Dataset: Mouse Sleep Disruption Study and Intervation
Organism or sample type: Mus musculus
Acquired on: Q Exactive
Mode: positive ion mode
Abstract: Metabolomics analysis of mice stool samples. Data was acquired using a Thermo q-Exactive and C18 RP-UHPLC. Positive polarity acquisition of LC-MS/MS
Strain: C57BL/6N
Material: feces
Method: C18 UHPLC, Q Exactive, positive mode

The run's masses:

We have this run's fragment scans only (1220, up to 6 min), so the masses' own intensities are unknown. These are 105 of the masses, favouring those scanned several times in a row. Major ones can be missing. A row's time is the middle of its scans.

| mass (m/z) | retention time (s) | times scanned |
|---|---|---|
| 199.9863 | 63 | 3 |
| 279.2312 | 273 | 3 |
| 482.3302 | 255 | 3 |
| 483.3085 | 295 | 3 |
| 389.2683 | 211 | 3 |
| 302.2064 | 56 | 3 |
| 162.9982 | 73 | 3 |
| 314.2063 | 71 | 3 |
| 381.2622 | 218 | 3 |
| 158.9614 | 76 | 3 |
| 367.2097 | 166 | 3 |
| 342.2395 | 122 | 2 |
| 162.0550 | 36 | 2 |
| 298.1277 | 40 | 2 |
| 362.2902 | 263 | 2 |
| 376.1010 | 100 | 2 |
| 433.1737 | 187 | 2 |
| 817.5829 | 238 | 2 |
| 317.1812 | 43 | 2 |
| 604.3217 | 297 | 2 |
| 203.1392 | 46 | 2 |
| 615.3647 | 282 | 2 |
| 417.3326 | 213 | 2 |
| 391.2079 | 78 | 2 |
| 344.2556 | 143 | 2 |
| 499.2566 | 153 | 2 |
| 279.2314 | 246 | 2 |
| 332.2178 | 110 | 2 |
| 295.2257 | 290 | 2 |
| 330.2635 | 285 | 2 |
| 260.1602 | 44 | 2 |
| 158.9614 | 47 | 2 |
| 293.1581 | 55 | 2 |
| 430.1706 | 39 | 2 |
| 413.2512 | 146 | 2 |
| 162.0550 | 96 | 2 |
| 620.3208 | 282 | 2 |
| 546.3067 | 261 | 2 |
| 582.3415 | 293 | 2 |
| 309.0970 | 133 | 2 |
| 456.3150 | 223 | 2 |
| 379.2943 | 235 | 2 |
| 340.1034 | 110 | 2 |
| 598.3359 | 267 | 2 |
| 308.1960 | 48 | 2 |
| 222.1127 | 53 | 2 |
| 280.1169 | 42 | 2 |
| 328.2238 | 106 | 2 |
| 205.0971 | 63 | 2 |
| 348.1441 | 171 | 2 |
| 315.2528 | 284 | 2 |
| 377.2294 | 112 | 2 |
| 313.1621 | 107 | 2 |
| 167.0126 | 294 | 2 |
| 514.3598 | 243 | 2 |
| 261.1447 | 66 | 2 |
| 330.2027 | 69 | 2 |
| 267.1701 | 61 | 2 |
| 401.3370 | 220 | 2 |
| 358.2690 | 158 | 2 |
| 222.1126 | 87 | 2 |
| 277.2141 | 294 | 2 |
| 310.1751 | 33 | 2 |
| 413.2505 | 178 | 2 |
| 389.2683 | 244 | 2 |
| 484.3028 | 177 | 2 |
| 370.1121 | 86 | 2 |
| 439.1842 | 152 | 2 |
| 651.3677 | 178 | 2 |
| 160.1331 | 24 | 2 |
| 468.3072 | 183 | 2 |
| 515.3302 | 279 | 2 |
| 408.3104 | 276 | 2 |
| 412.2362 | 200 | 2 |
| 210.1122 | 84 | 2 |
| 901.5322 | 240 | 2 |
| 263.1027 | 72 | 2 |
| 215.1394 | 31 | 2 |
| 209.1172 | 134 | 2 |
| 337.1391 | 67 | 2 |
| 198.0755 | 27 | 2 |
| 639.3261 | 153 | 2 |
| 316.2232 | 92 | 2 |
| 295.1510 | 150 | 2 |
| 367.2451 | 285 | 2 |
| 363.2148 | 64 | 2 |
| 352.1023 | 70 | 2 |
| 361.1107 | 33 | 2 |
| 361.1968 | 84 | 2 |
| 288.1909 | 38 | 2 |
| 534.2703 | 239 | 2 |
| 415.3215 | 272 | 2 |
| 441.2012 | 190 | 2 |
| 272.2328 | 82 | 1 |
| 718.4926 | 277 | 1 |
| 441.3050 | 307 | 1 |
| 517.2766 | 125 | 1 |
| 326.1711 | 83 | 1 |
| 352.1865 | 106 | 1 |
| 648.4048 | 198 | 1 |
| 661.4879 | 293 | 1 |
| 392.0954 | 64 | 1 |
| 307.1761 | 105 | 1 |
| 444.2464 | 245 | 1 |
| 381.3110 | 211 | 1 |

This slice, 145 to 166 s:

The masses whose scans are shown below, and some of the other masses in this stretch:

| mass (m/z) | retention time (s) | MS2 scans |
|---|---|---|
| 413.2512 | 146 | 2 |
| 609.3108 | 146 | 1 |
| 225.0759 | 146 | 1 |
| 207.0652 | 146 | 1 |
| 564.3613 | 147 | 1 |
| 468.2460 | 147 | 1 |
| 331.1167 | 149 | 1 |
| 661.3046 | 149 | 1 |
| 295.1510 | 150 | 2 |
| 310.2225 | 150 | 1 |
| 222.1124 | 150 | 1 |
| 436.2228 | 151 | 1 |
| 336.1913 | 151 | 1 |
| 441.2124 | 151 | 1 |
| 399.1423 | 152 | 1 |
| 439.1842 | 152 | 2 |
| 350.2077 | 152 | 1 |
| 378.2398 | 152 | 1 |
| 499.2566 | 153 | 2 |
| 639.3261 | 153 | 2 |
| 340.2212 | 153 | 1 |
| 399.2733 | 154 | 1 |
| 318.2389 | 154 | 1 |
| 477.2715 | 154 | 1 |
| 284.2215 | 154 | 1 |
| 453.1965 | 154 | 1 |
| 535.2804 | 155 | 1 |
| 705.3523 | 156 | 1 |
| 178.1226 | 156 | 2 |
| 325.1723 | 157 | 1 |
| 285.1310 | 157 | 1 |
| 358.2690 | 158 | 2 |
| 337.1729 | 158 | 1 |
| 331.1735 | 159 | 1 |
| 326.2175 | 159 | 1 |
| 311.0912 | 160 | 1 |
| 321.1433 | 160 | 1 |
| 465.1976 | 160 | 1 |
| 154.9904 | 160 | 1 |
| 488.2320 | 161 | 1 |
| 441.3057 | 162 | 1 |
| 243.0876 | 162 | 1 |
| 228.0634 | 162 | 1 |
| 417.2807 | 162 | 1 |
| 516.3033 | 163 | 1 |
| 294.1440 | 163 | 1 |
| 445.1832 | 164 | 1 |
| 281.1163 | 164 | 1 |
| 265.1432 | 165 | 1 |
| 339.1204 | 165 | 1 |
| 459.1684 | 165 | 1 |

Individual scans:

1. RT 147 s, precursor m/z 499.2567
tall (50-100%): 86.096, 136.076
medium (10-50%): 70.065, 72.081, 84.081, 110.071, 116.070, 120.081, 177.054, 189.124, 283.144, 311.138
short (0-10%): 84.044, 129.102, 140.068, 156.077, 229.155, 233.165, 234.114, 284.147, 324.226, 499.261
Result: C26H35N4O6+; most likely C26H34N4O6 as [M+H]+. No structure assigned. (p = 0.98). Class: Polypeptides.
Chance of each structure for C26H34N4O6 [M+H]+:
- 0.15 CCC(C)C(NC(=O)C(Cc1ccccc1)NC(=O)C(N)Cc1ccc(O)cc1)C(=O)NCC(=O)O (in silico)
- 0.85 not listed
Assigned peaks:
- m/z 499.261 C26H35N4O6+ (precursor)
- m/z 311.138 C18H19N2O3+
- m/z 283.144 C17H19N2O2+
- m/z 233.165 C14H21N2O+
- m/z 229.155 C11H21N2O3+
- m/z 189.124 C8H17N2O3+
- m/z 177.054 C10H9O3+
- m/z 156.077 C6H10N3O2+
- m/z 136.076 C8H10NO+
- m/z 129.102 C6H13N2O+
- m/z 120.081 C8H10N+
- m/z 116.070 C5H10NO2+
- m/z 110.071 C5H8N3+
- m/z 86.096 C5H12N+
- m/z 84.081 C5H10N+
- m/z 84.044 C4H6NO+
- m/z 72.081 C4H10N+
- m/z 70.065 C4H8N+

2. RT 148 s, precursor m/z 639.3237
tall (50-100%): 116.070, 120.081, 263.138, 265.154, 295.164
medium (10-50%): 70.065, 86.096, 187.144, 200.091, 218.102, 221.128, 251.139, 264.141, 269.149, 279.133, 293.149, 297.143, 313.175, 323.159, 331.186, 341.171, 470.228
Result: C30H47N4O11+; most likely C30H46N4O11 as [M+H]+. No structure assigned. (p = 0.96). Class: Carboxylic acids and derivatives.
Chance of each structure for C30H46N4O11 [M+H]+:
- 0.18 CC(C)CC(NC(=O)C(NCC(=O)C(O)C(O)C(O)CO)C(C)O)C(=O)NC(Cc1ccccc1)C(=O)N1CCCC1C(=O)O (in silico)
- 0.82 not listed
Assigned peaks:
- m/z 341.171 C16H25N2O6+
- m/z 331.186 C15H27N2O6+
- m/z 323.159 C16H23N2O5+
- m/z 313.175 C15H25N2O5+
- m/z 297.143 C14H21N2O5+
- m/z 295.164 C15H23N2O4+
- m/z 293.149 C15H21N2O4+
- m/z 279.133 C14H19N2O4+
- m/z 269.149 C13H21N2O4+
- m/z 265.154 C14H21N2O3+
- m/z 263.138 C14H19N2O3+
- m/z 251.139 C13H19N2O3+
- m/z 221.128 C12H17N2O2+
- m/z 218.102 C9H16NO5+
- m/z 200.091 C9H14NO4+
- m/z 187.144 C9H19N2O2+
- m/z 120.081 C8H10N+
- m/z 116.070 C5H10NO2+
- m/z 86.096 C5H12N+
- m/z 70.065 C4H8N+

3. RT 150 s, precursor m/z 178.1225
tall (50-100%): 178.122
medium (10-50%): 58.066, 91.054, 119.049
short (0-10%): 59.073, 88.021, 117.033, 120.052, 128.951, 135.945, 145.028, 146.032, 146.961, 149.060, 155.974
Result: The ion is C11H16NO+. (p = 1.00).
Chance of each structure for C11H16NO [M]+:
- 0.18 (3-formylphenyl)methyl-trimethylazanium, C[N+](C)(C)Cc1cccc(C=O)c1
- 0.18 (2-formylphenyl)methyl-trimethylazanium, C[N+](C)(C)Cc1ccccc1C=O
- 0.16 trimethyl(phenacyl)azanium, C[N+](C)(C)CC(=O)c1ccccc1
- 0.04 (4-formylphenyl)methyl-trimethylazanium, C[N+](C)(C)Cc1ccc(C=O)cc1
- 0.44 not listed
Assigned peaks:
- m/z 178.122 C11H16NO+ (precursor)
- m/z 119.049 C8H7O+
- m/z 91.054 C7H7+
- m/z 58.066 C3H8N+

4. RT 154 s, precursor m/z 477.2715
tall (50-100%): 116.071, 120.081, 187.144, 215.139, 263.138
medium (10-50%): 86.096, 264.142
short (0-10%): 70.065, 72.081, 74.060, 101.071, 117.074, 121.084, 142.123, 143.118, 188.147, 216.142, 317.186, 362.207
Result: C24H37N4O6+; most likely C24H36N4O6 as [M+H]+. No structure assigned. (p = 0.97). Class: Polypeptides.
Chance of each structure for C24H36N4O6 [M+H]+:
- 0.13 CCC(C)C(NC(=O)C(N)C(C)O)C(=O)NC(Cc1ccccc1)C(=O)N1CCCC1C(=O)O (in silico)
- 0.08 CC(C)CC(NC(=O)C(N)C(C)O)C(=O)NC(Cc1ccccc1)C(=O)N1CCCC1C(=O)O (in silico)
- 0.79 not listed
Assigned peaks:
- m/z 362.207 C19H28N3O4+
- m/z 263.138 C14H19N2O3+
- m/z 215.139 C10H19N2O3+
- m/z 187.144 C9H19N2O2+
- m/z 120.081 C8H10N+
- m/z 116.071 C5H10NO2+
- m/z 101.071 C4H9N2O+
- m/z 86.096 C5H12N+
- m/z 72.081 C4H10N+
- m/z 70.065 C4H8N+

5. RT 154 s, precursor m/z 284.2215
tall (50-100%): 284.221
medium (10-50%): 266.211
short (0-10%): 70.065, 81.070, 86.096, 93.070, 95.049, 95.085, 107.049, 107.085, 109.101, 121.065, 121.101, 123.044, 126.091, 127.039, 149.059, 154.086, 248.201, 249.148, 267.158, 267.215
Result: C16H30NO3+; most likely C16H29NO3 as [M+H]+. No structure assigned. (p = 0.77).
Assigned peaks:
- m/z 284.221 C16H30NO3+ (precursor)
- m/z 266.211 C16H28NO2+
- m/z 248.201 C16H26NO+
- m/z 154.086 C8H12NO2+
- m/z 149.059 C9H9O2+
- m/z 127.039 C6H7O3+
- m/z 126.091 C7H12NO+
- m/z 123.044 C7H7O2+
- m/z 121.101 C9H13+
- m/z 121.065 C8H9O+
- m/z 109.101 C8H13+
- m/z 107.085 C8H11+
- m/z 107.049 C7H7O+
- m/z 95.085 C7H11+
- m/z 95.049 C6H7O+
- m/z 93.070 C7H9+
- m/z 86.096 C5H12N+
- m/z 81.070 C6H9+
- m/z 70.065 C4H8N+

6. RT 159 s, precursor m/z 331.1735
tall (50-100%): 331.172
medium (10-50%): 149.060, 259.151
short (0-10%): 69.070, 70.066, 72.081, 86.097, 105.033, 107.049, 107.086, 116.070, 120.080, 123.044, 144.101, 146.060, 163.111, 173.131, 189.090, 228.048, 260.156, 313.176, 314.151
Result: Small ions: 116.070 C5H10NO2+, 86.097 C5H12N+, 72.081 C4H10N+, 70.066 C4H8N+. Often a marker: 70.066 (proline immonium); isomers are possible.

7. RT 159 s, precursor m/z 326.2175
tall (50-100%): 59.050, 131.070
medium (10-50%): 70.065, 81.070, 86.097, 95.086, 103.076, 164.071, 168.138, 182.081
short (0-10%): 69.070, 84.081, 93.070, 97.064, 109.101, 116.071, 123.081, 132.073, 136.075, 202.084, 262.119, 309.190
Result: The ion is C14H32NO7+. (p = 0.99).
Assigned peaks:
- m/z 309.190 C14H29O7+
- m/z 168.138 C10H18NO+
- m/z 164.071 C9H10NO2+
- m/z 131.070 C6H11O3+
- m/z 123.081 C8H11O+
- m/z 109.101 C8H13+
- m/z 103.076 C5H11O2+
- m/z 97.064 C6H9O+
- m/z 95.086 C7H11+
- m/z 93.070 C7H9+
- m/z 81.070 C6H9+
- m/z 69.070 C5H9+
- m/z 59.050 C3H7O+

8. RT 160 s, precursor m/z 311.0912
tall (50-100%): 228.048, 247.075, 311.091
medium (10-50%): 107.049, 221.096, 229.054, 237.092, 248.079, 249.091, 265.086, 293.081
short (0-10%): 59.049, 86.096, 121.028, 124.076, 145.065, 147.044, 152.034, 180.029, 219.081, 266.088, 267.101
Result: The ion is C18H15O5+. (p = 0.99).
Assigned peaks:
- m/z 311.091 C18H15O5+ (precursor)
- m/z 293.081 C18H13O4+
- m/z 267.101 C17H15O3+
- m/z 265.086 C17H13O3+
- m/z 249.091 C17H13O2+
- m/z 247.075 C17H11O2+
- m/z 237.092 C16H13O2+
- m/z 221.096 C16H13O+
- m/z 219.081 C16H11O+
- m/z 147.044 C9H7O2+
- m/z 145.065 C10H9O+
- m/z 121.028 C7H5O2+
- m/z 107.049 C7H7O+
- m/z 59.049 C3H7O+

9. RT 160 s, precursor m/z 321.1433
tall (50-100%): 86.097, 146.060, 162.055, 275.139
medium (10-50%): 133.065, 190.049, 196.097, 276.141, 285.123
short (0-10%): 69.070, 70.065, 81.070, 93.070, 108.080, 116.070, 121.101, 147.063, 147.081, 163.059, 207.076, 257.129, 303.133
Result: C16H21N2O5+; most likely C16H20N2O5 as [M+H]+. No structure assigned. (p = 0.95). Class: Carboxylic acids and derivatives.
Assigned peaks:
- m/z 303.133 C16H19N2O4+
- m/z 285.123 C16H17N2O3+
- m/z 275.139 C15H19N2O3+
- m/z 257.129 C15H17N2O2+
- m/z 207.076 C10H11N2O3+
- m/z 196.097 C10H14NO3+
- m/z 190.049 C10H8NO3+
- m/z 162.055 C9H8NO2+
- m/z 147.081 C10H11O+
- m/z 146.060 C9H8NO+
- m/z 133.065 C9H9O+
- m/z 121.101 C9H13+
- m/z 108.080 C7H10N+
- m/z 93.070 C7H9+
- m/z 86.097 C5H12N+
- m/z 81.070 C6H9+
- m/z 70.065 C4H8N+
- m/z 69.070 C5H9+

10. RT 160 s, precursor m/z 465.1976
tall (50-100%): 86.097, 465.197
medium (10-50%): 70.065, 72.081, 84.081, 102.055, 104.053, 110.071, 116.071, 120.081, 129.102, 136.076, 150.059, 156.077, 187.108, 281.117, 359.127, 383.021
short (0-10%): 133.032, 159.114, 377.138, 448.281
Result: Best ion formula, uncertain: C24H30N2NaO6+. This ion alone may not settle the call. (p = 0.81).
Assigned peaks:
- m/z 465.197 C24H30N2NaO6+ (precursor)
- m/z 281.117 C18H17O3+
- m/z 136.076 C8H10NO+
- m/z 129.102 C6H13N2O+
- m/z 120.081 C8H10N+
- m/z 116.071 C5H10NO2+
- m/z 102.055 C4H8NO2+
- m/z 86.097 C5H12N+
- m/z 84.081 C5H10N+
- m/z 72.081 C4H10N+
- m/z 70.065 C4H8N+

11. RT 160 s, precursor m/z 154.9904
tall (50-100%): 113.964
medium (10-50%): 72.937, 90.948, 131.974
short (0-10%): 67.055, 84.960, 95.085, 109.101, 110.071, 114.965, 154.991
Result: Likely inorganic or metal-containing ion. (p = 0.80)

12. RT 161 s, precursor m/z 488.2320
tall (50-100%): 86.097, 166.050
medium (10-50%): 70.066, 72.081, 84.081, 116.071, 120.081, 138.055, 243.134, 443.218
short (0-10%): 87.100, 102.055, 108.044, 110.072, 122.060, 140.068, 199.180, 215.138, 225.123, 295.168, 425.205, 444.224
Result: Small ions: 120.081 C8H10N+, 116.071 C5H10NO2+, 86.097 C5H12N+, 84.081 C5H10N+, 72.081 C4H10N+, 70.066 C4H8N+. Often a marker: 120.081 (phenylalanine immonium), 86.097 (leucine or isoleucine immonium), 70.066 (proline immonium); isomers are possible.

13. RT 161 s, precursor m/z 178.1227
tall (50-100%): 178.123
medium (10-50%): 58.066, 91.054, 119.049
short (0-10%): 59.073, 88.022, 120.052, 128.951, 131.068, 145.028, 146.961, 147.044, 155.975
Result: The ion is C11H16NO+. (p = 1.00). Class: Benzene and substituted derivatives.
Chance of each structure for C11H16NO [M]+:
- 0.34 (3-formylphenyl)methyl-trimethylazanium, C[N+](C)(C)Cc1cccc(C=O)c1
- 0.27 (2-formylphenyl)methyl-trimethylazanium, C[N+](C)(C)Cc1ccccc1C=O
- 0.16 trimethyl(phenacyl)azanium, C[N+](C)(C)CC(=O)c1ccccc1
- 0.04 (4-formylphenyl)methyl-trimethylazanium, C[N+](C)(C)Cc1ccc(C=O)cc1
- 0.19 not listed
Assigned peaks:
- m/z 178.123 C11H16NO+ (precursor)
- m/z 119.049 C8H7O+
- m/z 91.054 C7H7+
- m/z 58.066 C3H8N+

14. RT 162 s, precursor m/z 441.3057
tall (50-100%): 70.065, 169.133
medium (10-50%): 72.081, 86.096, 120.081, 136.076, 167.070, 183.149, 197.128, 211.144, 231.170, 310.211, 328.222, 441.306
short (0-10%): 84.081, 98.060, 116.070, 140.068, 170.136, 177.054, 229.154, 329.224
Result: C22H41N4O5+; most likely C22H40N4O5 as [M+H]+. No structure assigned. (p = 0.98).
Assigned peaks:
- m/z 441.306 C22H41N4O5+ (precursor)
- m/z 328.222 C16H30N3O4+
- m/z 310.211 C16H28N3O3+
- m/z 231.170 C11H23N2O3+
- m/z 211.144 C11H19N2O2+
- m/z 197.128 C10H17N2O2+
- m/z 183.149 C10H19N2O+
- m/z 169.133 C9H17N2O+
- m/z 167.070 C9H11O3+
- m/z 136.076 C8H10NO+
- m/z 120.081 C8H10N+
- m/z 116.070 C5H10NO2+
- m/z 86.096 C5H12N+
- m/z 72.081 C4H10N+
- m/z 70.065 C4H8N+

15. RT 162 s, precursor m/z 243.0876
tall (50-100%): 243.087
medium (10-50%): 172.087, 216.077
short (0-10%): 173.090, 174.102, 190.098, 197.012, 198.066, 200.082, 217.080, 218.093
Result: Putatively lumichrome (C12H10N4O2, [M+H]+): Cc1cc2nc3[nH]c(=O)[nH]c(=O)c3nc2cc1C.
Assigned peaks:
- m/z 243.087 C12H11N4O2+ (precursor)
- m/z 216.077 C11H10N3O2+
- m/z 200.082 C11H10N3O+
- m/z 198.066 C11H8N3O+
- m/z 172.087 C10H10N3+

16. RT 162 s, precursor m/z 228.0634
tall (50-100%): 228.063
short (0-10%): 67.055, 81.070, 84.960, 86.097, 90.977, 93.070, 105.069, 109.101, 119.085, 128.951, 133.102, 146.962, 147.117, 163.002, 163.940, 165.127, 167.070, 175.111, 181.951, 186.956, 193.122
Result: Likely iron adduct ion: FeC4H18N3O4+. This scan alone may not settle the call. (p = 0.75)

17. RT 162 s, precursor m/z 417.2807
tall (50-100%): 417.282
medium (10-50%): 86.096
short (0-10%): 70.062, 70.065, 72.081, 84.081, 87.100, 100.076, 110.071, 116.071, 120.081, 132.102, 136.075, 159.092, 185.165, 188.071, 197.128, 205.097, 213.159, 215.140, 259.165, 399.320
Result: Small ions: 159.092 C10H11N2+, 120.081 C8H10N+, 116.071 C5H10NO2+, 86.096 C5H12N+, 84.081 C5H10N+, 72.081 C4H10N+, 70.065 C4H8N+. Often a marker: 120.081 (phenylalanine immonium), 86.096 (leucine or isoleucine immonium), 70.065 (proline immonium); isomers are possible.

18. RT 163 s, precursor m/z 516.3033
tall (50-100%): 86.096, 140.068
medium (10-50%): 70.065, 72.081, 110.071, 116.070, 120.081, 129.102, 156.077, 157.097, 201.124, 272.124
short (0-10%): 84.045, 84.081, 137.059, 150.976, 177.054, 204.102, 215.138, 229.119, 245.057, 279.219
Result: The ion is C23H42N5O8+. (p = 0.91).
Assigned peaks:
- m/z 279.219 C15H27N4O+
- m/z 272.124 C11H18N3O5+
- m/z 245.057 C12H9N2O4+
- m/z 229.119 C10H17N2O4+
- m/z 215.138 C10H19N2O3+
- m/z 204.102 C12H14NO2+
- m/z 201.124 C9H17N2O3+
- m/z 177.054 C10H9O3+
- m/z 157.097 C7H13N2O2+
- m/z 156.077 C6H10N3O2+
- m/z 140.068 C5H8N4O+•
- m/z 137.059 C8H9O2+
- m/z 129.102 C6H13N2O+
- m/z 120.081 C8H10N+
- m/z 116.070 C5H10NO2+
- m/z 110.071 C5H8N3+
- m/z 86.096 C5H12N+
- m/z 84.081 C5H10N+
- m/z 84.045 C4H6NO+
- m/z 72.081 C4H10N+
- m/z 70.065 C4H8N+

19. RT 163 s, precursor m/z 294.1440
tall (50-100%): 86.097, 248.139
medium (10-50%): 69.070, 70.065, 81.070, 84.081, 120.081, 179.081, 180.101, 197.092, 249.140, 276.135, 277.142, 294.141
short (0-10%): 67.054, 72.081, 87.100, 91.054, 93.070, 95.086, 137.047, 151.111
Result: C14H20N3O4+; most likely C14H19N3O4 as [M+H]+. No structure assigned. (p = 0.91).
Assigned peaks:
- m/z 277.142 C14H19N3O3+•
- m/z 276.135 C14H18N3O3+
- m/z 248.139 C13H18N3O2+
- m/z 197.092 C9H13N2O3+
- m/z 180.101 C10H14NO2+
- m/z 179.081 C9H11N2O2+
- m/z 151.111 C10H15O+
- m/z 120.081 C8H10N+
- m/z 95.086 C7H11+
- m/z 93.070 C7H9+
- m/z 91.054 C7H7+
- m/z 86.097 C5H12N+
- m/z 84.081 C5H10N+
- m/z 81.070 C6H9+
- m/z 72.081 C4H10N+
- m/z 70.065 C4H8N+
- m/z 69.070 C5H9+
- m/z 67.054 C5H7+

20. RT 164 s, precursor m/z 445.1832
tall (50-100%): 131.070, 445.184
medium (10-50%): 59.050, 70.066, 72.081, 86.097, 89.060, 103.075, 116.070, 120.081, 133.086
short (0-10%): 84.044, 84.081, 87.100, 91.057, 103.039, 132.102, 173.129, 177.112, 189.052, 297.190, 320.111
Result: Small ions: 120.081 C8H10N+, 116.070 C5H10NO2+, 89.060 C4H9O2+, 86.097 C5H12N+, 72.081 C4H10N+, 70.066 C4H8N+, 59.050 C3H7O+. Often a marker: 120.081 (phenylalanine immonium), 89.060 (polyethylene glycol unit), 86.097 (leucine or isoleucine immonium); isomers are possible.

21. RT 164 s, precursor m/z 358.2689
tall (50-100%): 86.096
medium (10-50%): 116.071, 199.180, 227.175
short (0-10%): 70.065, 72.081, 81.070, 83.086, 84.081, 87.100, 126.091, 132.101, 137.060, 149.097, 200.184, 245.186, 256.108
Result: C18H36N3O4+; most likely C18H35N3O4 as [M+H]+. No structure assigned. (p = 0.95).
Chance of each structure for C18H35N3O4 [M+H]+:
- 0.15 Leu-leu-leu, CC(C)CC(N)C(=O)NC(CC(C)C)C(=O)NC(CC(C)C)C(=O)O
- 0.04 Ile-Ile-Ile, CCC(C)C(N)C(=O)NC(C(=O)NC(C(=O)O)C(C)CC)C(C)CC
- 0.81 not listed
Assigned peaks:
- m/z 245.186 C12H25N2O3+
- m/z 227.175 C12H23N2O2+
- m/z 199.180 C11H23N2O+
- m/z 132.101 C6H14NO2+
- m/z 126.091 C7H12NO+
- m/z 116.071 C5H10NO2+
- m/z 86.096 C5H12N+
- m/z 83.086 C6H11+
- m/z 70.065 C4H8N+

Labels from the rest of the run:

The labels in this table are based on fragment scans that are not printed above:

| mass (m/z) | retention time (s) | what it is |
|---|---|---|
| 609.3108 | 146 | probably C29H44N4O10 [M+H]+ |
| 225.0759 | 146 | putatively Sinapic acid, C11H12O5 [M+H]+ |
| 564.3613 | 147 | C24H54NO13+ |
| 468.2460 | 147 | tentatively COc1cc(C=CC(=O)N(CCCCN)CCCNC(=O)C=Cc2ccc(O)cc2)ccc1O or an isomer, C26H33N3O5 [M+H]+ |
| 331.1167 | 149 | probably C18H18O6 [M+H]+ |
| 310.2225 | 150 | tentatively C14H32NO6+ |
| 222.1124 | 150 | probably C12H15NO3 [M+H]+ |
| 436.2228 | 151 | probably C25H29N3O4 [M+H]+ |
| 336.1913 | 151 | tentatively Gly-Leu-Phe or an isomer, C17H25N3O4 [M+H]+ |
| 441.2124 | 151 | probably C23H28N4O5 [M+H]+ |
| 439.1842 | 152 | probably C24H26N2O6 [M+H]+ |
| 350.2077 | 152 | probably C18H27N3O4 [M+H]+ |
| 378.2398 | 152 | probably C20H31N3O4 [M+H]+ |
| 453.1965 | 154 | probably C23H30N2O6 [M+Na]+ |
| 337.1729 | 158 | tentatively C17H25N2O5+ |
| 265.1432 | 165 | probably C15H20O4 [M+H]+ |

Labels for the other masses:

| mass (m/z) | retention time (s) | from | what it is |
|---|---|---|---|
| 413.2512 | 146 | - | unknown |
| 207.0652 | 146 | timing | probably [M+H-H2O]+ of the molecule that gives 225.0759 (putatively Sinapic acid) |
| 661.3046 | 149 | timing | probably [M+Na]+ of the molecule that gives 639.3261 (C30H46N4O11) |
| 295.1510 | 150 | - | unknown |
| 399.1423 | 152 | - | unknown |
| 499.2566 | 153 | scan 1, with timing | probably C26H34N4O6 [M+H]+, though it may just be [M+Na]+ of the molecule that gives 477.2715 (C24H36N4O6) |
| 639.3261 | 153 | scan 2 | probably C30H46N4O11 [M+H]+ |
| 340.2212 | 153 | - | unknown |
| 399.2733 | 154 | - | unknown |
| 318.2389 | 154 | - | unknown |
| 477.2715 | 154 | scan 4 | probably C24H36N4O6 [M+H]+ |
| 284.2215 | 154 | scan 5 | probably C16H29NO3 [M+H]+ |
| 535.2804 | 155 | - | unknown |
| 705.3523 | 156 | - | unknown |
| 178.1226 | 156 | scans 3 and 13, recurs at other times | C11H16NO+ (perhaps background, or a peak's tail) |
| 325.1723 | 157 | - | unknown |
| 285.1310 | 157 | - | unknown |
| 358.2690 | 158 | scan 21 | probably C18H35N3O4 [M+H]+ |
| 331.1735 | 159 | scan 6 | unknown |
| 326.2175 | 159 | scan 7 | C14H32NO7+ |
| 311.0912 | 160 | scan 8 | C18H15O5+ |
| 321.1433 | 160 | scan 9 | probably C16H20N2O5 [M+H]+ |
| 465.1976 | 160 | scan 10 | tentatively C24H30N2NaO6+ |
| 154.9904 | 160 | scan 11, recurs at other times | probably an inorganic or metal-containing ion (perhaps background, or a peak's tail) |
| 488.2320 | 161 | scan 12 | unknown |
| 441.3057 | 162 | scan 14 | probably C22H40N4O5 [M+H]+ |
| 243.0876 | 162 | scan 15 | putatively lumichrome, C12H10N4O2 [M+H]+ |
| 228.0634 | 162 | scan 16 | probably an iron adduct ion |
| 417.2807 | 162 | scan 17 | unknown |
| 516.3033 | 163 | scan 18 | C23H42N5O8+ |
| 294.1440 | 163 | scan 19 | probably C14H19N3O4 [M+H]+ |
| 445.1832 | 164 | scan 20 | unknown |
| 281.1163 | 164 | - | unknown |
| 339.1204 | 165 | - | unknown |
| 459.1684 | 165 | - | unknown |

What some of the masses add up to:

- At 146 s, 2 masses probably come from one molecule, putatively Sinapic acid (C11H12O5): 225.0759 [M+H]+ and 207.0652 [M+H-H2O]+.
- At 153 s, 2 masses probably come from one molecule, C30H46N4O11: 639.3261 [M+H]+ and 661.3046 [M+Na]+.